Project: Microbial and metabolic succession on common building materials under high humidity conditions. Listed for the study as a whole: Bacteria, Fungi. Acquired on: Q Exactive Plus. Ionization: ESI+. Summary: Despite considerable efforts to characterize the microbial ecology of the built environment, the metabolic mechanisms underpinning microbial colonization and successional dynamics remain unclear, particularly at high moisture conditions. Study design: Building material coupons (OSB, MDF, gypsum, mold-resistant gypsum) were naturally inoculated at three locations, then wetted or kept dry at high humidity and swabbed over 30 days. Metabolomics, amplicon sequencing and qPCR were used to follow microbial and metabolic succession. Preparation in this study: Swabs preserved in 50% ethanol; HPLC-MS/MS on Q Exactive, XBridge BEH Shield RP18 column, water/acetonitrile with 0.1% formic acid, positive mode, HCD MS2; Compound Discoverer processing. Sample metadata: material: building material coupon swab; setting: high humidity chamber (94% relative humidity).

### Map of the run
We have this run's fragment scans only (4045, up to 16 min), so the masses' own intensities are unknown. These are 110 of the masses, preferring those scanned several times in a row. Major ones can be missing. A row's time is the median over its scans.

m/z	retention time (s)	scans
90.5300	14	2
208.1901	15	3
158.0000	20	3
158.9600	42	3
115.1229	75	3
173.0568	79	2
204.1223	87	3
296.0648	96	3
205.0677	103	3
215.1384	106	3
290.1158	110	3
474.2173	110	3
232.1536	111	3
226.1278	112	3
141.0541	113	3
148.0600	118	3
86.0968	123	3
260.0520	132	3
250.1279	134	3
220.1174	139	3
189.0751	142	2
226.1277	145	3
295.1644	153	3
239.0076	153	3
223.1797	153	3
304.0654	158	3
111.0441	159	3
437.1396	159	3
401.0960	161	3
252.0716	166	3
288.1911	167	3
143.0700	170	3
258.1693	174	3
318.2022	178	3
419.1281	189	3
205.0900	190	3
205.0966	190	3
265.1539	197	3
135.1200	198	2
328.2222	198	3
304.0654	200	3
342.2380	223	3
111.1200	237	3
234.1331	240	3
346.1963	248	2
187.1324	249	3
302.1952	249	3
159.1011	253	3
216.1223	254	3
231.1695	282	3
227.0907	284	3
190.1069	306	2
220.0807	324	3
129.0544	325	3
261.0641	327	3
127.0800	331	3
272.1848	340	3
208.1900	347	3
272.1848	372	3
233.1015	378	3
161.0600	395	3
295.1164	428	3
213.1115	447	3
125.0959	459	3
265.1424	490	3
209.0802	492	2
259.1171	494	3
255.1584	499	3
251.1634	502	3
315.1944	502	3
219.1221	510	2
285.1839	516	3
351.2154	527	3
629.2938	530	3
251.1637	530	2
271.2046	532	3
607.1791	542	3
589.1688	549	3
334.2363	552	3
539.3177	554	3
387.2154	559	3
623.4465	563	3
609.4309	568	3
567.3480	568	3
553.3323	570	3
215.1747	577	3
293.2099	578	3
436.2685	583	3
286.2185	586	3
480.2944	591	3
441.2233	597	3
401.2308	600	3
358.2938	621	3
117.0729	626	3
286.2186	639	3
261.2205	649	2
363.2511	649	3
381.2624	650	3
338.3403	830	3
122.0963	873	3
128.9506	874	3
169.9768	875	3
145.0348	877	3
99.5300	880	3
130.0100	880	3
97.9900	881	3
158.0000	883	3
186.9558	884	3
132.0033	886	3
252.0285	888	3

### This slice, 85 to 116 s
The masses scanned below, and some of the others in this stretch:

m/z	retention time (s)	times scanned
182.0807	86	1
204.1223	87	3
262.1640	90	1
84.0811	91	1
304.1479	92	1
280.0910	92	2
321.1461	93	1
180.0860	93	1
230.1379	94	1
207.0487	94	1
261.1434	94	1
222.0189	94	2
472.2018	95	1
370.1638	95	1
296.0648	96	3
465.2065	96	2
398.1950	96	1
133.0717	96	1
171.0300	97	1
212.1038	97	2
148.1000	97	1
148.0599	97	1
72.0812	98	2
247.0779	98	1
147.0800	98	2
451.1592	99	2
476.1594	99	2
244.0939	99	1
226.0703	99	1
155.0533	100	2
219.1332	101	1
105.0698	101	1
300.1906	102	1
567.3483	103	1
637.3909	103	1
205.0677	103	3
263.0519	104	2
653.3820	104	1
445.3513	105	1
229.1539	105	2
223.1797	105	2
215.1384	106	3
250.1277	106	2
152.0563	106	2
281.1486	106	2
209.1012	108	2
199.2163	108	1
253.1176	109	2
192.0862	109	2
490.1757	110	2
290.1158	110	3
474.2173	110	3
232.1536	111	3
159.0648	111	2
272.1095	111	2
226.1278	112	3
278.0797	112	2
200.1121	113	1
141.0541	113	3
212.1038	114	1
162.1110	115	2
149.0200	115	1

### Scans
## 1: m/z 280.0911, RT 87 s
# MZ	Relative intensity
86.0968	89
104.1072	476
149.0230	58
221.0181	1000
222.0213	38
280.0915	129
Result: Glycero-3-phosphocholine, C[N+](C)(C)CCOP(=O)([O-])OCC(O)CO; C8H20NO6P, [M+Na]+. No standard was run. Likely class: Glycerophospholipids.
Annotated peaks: 86.0968 C5H12N+; 104.1072 C5H14NO+ choline; 221.0181 C5H11NaO6P+ from *CCOP(=O)([O-])OCC(O)CO; 280.0915 C8H20NNaO6P+ (precursor)
Chance of each structure for C8H20NO6P [M+Na]+: 0.98 Glycero-3-phosphocholine, C[N+](C)(C)CCOP(=O)([O-])OCC(O)CO; 0.02 something else

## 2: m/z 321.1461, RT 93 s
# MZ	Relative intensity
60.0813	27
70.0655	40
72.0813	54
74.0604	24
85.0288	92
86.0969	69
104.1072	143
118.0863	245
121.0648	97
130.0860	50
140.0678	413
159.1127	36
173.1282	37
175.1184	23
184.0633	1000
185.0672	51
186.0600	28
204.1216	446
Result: Small ions: 121.0648 C8H9O+, 118.0863 C5H12NO2+, 104.1072 C5H14NO+, 86.0969 C5H12N+, 85.0288 C4H5O2+, 72.0813 C4H10N+.

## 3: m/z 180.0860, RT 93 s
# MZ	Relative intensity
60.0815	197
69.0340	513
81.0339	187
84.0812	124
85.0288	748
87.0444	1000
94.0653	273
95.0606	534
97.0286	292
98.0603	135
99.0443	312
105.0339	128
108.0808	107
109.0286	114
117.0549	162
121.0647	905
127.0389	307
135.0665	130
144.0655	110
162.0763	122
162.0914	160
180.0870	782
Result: Ion formula C6H14NO5+; adduct and structure open.
Annotated peaks: 60.0815 C3H10N+; 69.0340 C4H5O+; 81.0339 C5H5O+; 84.0812 C5H10N+ (loss of CH4O5); 85.0288 C4H5O2+; 87.0444 C4H7O2+ (loss of C2H7NO3); 97.0286 C5H5O2+; 98.0603 C5H8NO+; 99.0443 C5H7O2+; 109.0286 C6H5O2+; 117.0549 C5H9O3+ (loss of CH5NO2); 127.0389 C6H7O3+ (loss of 2 H2O + NH3); 144.0655 C6H10NO3+ (loss of 2 H2O); 162.0763 C6H12NO4+ (loss of H2O); 180.0870 C6H14NO5+ (precursor)

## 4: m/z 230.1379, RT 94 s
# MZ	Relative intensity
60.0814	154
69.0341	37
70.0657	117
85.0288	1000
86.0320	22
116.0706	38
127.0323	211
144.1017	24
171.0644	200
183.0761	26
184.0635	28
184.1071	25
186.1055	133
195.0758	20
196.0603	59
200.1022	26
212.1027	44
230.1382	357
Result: Fragments are those of a acylcarnitine. Mass fits CAR 4:1, C11H19NO4, as [M+H]+.
Annotated peaks: 60.0814 C3H10N+; 70.0657 C4H8N+; 85.0288 C4H5O2+; 171.0644 C8H11O4+ (loss of C3H9N); 230.1382 C11H20NO4+ (precursor)

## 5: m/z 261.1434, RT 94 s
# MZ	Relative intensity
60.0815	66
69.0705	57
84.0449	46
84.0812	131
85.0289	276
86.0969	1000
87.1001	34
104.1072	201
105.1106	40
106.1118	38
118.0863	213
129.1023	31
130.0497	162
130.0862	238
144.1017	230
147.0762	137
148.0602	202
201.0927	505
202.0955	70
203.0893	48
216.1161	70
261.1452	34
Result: Ion C11H21N2O5+, likely [M+H]+ of C11H20N2O5; structure open.
Annotated peaks: 60.0815 C3H10N+; 69.0705 C5H9+; 84.0449 C4H6NO+; 84.0812 C5H10N+; 85.0289 C4H5O2+; 86.0969 C5H12N+; 104.1072 C5H14NO+; 118.0863 C5H12NO2+; 130.0497 C5H8NO3+; 130.0862 C6H12NO2+; 144.1017 C7H14NO2+; 147.0762 C5H11N2O3+; 148.0602 C5H10NO4+; 261.1452 C11H21N2O5+ (precursor)
Chance of each structure for C11H20N2O5 [M+H]+: 0.07 Leu-Glu, CC(C)CC(N)C(=O)NC(CCC(=O)O)C(=O)O; 0.04 Isoleucylglutamate, CCC(C)C(N)C(=O)NC(CCC(=O)O)C(=O)O; 0.89 something else

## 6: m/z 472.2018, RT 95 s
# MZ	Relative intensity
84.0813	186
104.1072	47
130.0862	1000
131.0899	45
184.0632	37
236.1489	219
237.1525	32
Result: Best ion formula, uncertain: C18H34NO13+.
Annotated peaks: 84.0813 C5H10N+; 104.1072 C5H14NO+; 130.0862 C6H12NO2+; 236.1489 C10H22NO5+

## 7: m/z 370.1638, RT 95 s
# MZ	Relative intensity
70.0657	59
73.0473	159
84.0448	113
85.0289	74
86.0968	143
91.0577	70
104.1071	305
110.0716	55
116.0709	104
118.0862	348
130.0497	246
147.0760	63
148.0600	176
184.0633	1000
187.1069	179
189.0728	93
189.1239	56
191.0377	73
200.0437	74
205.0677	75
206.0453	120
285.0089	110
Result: Small ions: 147.0760 C5H11N2O3+, 130.0497 C5H8NO3+, 118.0862 C5H12NO2+, 116.0709 C5H10NO2+, 104.1071 C5H14NO+, 86.0968 C5H12N+, 85.0289 C4H5O2+, 84.0448 C4H6NO+, 70.0657 C4H8N+. Often a marker: 104.1071 (choline); isomers are possible.

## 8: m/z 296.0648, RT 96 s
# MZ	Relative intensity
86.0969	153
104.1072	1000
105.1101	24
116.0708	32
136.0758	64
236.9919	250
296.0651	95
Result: Appears at about the same time as scan 1, and the two masses fit one molecule, C8H20NO6P, as [M+Na]+ there and [M+K]+ here. Glycero-3-phosphocholine, C[N+](C)(C)CCOP(=O)([O-])OCC(O)CO; C8H20NO6P, [M+K]+. No standard was run.
Annotated peaks: 86.0969 C5H12N+; 104.1072 C5H14NO+ choline; 136.0758 C8H10NO+; 236.9919 C5H11KO6P+ from *CCOP(=O)([O-])OCC(O)CO; 296.0651 C8H20KNO6P+ (precursor)
Chance of each structure for C8H20NO6P [M+K]+: 0.95 Glycero-3-phosphocholine, C[N+](C)(C)CCOP(=O)([O-])OCC(O)CO; 0.05 something else

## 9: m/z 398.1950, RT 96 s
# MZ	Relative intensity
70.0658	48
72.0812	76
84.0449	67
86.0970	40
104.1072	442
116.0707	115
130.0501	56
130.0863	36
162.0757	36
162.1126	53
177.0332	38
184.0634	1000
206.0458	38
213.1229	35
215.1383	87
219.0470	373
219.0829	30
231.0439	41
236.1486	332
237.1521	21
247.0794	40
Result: Small ions: 162.1126 C7H16NO3+, 130.0501 C5H8NO3+, 116.0707 C5H10NO2+, 104.1072 C5H14NO+, 84.0449 C4H6NO+, 72.0812 C4H10N+. Often a marker: 104.1072 (choline); isomers are possible.

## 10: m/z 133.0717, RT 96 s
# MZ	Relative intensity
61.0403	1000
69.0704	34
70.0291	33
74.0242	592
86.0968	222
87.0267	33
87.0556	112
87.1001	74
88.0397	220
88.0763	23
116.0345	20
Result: Ion C3H9N4O2+, likely [M+H]+ of C3H8N4O2; structure open.
Annotated peaks: 74.0242 C2H4NO2+ (loss of CH5N3)
Chance of each structure for C3H8N4O2 [M+H]+: 0.17 methylenediurea, NC(=O)NCNC(N)=O; 0.06 N-methyl-N-[[methyl(nitroso)amino]methyl]nitrous amide, CN(CN(C)N=O)N=O; 0.77 something else

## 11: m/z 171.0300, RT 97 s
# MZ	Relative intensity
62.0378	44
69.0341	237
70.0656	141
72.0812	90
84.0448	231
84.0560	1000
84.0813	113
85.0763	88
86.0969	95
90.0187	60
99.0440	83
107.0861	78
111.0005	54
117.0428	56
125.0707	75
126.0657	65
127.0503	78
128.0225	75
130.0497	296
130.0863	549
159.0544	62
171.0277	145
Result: Small ions: 69.0341 C4H5O+.

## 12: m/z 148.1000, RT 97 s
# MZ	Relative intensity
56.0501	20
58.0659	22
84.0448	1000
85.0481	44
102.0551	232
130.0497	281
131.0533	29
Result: No confident match or formula.

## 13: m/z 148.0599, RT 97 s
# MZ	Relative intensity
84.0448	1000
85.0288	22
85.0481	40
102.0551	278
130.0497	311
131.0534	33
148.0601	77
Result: C5H9NO4, seen as [M+H]+. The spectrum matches glutamic acid, NC(CCC(=O)O)C(=O)O (MSI level 2).
Annotated peaks: 84.0448 C4H6NO+ (loss of CH2O2 + H2O); 85.0288 C4H5O2+ (loss of CH5NO2); 102.0551 C4H8NO2+ (loss of CH2O2); 130.0497 C5H8NO3+ (loss of H2O); 148.0601 C5H10NO4+ (precursor)

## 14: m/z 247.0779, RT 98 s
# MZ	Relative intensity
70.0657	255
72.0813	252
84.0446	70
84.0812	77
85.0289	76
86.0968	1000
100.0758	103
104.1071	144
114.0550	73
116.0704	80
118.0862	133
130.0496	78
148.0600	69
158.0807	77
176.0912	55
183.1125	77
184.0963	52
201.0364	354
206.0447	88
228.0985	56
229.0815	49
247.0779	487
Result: Neutral losses: C2H6O to 201.0364. Small ions: 85.0289 C4H5O2+.

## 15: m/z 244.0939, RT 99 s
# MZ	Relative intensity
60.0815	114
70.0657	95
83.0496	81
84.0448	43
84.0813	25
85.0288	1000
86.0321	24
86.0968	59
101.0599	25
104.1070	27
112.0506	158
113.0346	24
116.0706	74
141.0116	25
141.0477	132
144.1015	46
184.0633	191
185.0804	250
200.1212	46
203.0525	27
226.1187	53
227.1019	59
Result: Small ions: 116.0706 C5H10NO2+, 112.0506 C4H6N3O+, 86.0968 C5H12N+, 85.0288 C4H5O2+, 83.0496 C5H7O+, 70.0657 C4H8N+, 60.0815 C3H10N+. Often a marker: 85.0288 (the acylcarnitine marker); isomers are possible. Ranked ion formulas (unconfirmed): C7H19NO6P+, score 0.32.

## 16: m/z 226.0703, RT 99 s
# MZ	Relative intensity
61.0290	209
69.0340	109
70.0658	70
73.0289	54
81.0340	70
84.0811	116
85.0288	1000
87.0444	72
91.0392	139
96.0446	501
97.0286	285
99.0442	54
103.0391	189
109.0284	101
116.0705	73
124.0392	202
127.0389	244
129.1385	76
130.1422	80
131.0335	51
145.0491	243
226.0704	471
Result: Ion formula C10H12NO5+; adduct and structure open.
Annotated peaks: 61.0290 C2H5O2+; 69.0340 C4H5O+; 70.0658 C4H8N+; 73.0289 C3H5O2+; 81.0340 C5H5O+; 85.0288 C4H5O2+; 87.0444 C4H7O2+; 91.0392 C3H7O3+; 96.0446 C5H6NO+; 97.0286 C5H5O2+; 99.0442 C5H7O2+; 103.0391 C4H7O3+; 109.0284 C6H5O2+; 124.0392 C6H6NO2+; 127.0389 C6H7O3+ (loss of C4H5NO2); 131.0335 C5H7O4+ (loss of C5H5NO); 145.0491 C6H9O4+ (loss of C4H3NO); 226.0704 C10H12NO5+ (precursor)

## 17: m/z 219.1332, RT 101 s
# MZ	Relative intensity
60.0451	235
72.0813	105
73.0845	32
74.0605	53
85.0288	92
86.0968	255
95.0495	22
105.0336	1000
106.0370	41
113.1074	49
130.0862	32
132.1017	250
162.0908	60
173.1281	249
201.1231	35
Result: Ion C9H19N2O4+, likely [M+H]+ of C9H18N2O4; structure open.
Annotated peaks: 60.0451 C2H6NO+; 72.0813 C4H10N+; 74.0605 C3H8NO+; 85.0288 C4H5O2+; 86.0968 C5H12N+; 105.0336 C7H5O+; 113.1074 C6H13N2+; 132.1017 C6H14NO2+ (loss of C3H5NO2); 173.1281 C8H17N2O2+ (loss of CH2O2)
Chance of each structure for C9H18N2O4 [M+H]+: 0.17 Serylleucine, CC(C)CC(NC(=O)C(N)CO)C(=O)O; 0.13 Ser-Ile, CCC(C)C(NC(=O)C(N)CO)C(=O)O; 0.70 something else

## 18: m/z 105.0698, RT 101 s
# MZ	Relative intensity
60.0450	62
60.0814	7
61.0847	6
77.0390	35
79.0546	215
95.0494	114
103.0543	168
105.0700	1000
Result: Ion formula C8H9+; adduct and structure open. Possibly formed in the source.

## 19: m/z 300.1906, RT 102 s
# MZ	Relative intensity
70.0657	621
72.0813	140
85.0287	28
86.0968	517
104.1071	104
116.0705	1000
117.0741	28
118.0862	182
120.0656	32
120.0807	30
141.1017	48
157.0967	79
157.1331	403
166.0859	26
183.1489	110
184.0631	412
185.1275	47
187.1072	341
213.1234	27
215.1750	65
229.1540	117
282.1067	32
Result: Ion C14H26N3O4+, likely [M+H]+ of C14H25N3O4; structure open.
Annotated peaks: 70.0657 C4H8N+; 72.0813 C4H10N+; 86.0968 C5H12N+; 104.1071 C5H14NO+; 116.0705 C5H10NO2+; 118.0862 C5H12NO2+; 141.1017 C7H13N2O+; 157.0967 C7H13N2O2+; 157.1331 C8H17N2O+; 183.1489 C10H19N2O+; 187.1072 C8H15N2O3+; 215.1750 C11H23N2O2+ (loss of C3H3NO2); 229.1540 C11H21N2O3+ (loss of C3H5NO)

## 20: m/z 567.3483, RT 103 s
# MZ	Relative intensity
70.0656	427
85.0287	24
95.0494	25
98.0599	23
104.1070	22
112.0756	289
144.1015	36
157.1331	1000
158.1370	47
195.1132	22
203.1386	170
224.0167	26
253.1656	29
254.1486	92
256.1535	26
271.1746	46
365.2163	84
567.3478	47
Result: Best ion formula, uncertain: C27H47N6O7+.
Annotated peaks: 70.0656 C4H8N+; 112.0756 C6H10NO+; 157.1331 C8H17N2O+; 203.1386 C9H19N2O3+; 567.3478 C27H47N6O7+ (precursor)

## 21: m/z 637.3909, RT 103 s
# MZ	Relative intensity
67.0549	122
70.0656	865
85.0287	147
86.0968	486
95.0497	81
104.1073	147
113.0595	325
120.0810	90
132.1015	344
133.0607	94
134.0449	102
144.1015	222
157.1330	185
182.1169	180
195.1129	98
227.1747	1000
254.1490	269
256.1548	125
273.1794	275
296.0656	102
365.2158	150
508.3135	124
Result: Small ions: 120.0810 C8H10N+, 104.1073 C5H14NO+, 95.0497 C6H7O+, 86.0968 C5H12N+, 85.0287 C4H5O2+, 70.0656 C4H8N+, 67.0549 C5H7+. Often a marker: 86.0968 (leucine or isoleucine immonium), 70.0656 (proline immonium); isomers are possible.

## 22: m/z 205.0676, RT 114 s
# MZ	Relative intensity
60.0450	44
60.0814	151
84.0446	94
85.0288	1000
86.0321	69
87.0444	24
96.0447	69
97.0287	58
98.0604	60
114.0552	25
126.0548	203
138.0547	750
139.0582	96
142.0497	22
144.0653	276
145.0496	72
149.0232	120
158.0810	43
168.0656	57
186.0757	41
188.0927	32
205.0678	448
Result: [M+Na]+ of C6H14O6; probably Mannitol, OCC(O)C(O)C(O)C(O)CO or a near isomer.

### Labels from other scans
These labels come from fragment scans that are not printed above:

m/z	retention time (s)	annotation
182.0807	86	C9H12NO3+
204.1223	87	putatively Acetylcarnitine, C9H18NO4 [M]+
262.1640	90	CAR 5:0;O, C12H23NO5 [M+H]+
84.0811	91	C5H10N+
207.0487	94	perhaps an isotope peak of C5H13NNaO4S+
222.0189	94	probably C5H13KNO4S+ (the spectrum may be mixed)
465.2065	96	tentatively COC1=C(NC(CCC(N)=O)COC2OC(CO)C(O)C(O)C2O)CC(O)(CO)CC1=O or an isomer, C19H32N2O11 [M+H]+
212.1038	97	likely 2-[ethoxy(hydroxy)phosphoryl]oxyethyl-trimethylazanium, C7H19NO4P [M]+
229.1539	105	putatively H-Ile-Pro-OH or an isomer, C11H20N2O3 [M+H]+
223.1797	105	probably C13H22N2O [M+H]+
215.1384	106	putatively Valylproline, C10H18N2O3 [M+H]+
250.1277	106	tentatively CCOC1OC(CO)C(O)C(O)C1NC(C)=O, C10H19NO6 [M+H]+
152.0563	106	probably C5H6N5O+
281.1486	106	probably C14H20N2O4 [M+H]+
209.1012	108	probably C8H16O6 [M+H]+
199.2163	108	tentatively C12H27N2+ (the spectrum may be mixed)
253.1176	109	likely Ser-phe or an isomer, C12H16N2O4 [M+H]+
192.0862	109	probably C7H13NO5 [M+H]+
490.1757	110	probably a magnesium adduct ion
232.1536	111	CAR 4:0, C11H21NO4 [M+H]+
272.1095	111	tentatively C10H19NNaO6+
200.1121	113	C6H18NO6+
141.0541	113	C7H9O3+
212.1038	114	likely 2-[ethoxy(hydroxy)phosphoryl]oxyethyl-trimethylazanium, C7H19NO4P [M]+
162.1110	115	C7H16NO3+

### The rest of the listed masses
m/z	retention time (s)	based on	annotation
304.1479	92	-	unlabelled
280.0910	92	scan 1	Glycero-3-phosphocholine, C8H20NO6P [M+Na]+
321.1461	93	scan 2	unlabelled
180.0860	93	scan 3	C6H14NO5+
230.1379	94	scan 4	CAR 4:1, C11H19NO4 [M+H]+
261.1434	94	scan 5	probably C11H20N2O5 [M+H]+
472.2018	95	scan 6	tentatively C18H34NO13+
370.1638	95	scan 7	unlabelled
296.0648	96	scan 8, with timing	probably [M+K]+ of the molecule that gives 280.0910 (Glycero-3-phosphocholine)
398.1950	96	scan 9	unlabelled
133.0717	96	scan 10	probably C3H8N4O2 [M+H]+
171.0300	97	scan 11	unlabelled
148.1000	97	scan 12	unlabelled
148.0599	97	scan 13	putatively glutamic acid, C5H9NO4 [M+H]+
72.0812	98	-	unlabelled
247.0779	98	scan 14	unlabelled
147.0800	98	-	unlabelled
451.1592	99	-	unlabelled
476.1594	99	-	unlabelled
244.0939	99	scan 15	unlabelled
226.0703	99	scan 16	C10H12NO5+
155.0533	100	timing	probably [M+Na]+ of the molecule that gives 133.0717 (C3H8N4O2)
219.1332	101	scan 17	probably C9H18N2O4 [M+H]+
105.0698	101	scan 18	probably C8H9+
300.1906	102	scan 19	probably C14H25N3O4 [M+H]+
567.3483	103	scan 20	tentatively C27H47N6O7+
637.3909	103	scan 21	unlabelled
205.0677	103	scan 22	likely Mannitol or an isomer, C6H14O6 [M+Na]+
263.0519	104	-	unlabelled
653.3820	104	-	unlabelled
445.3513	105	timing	probably [2M+H]+ of the molecule that gives 223.1797 (C13H22N2O)
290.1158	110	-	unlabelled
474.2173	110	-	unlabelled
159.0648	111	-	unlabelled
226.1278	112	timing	probably [M+NH4]+ of the molecule that gives 209.1012 (C8H16O6)
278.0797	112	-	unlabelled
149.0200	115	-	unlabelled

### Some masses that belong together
- At 92 s, 2 masses probably come from one molecule, Glycero-3-phosphocholine (C8H20NO6P): 280.0910 [M+Na]+ and 296.0648 [M+K]+.
- At 96 s, 2 masses probably come from one molecule, C3H8N4O2: 133.0717 [M+H]+ and 155.0533 [M+Na]+.
- At 105 s, 2 masses probably come from one molecule, C13H22N2O: 223.1797 [M+H]+ and 445.3513 [2M+H]+.
- At 108 s, 2 masses probably come from one molecule, C8H16O6: 209.1012 [M+H]+ and 226.1278 [M+NH4]+.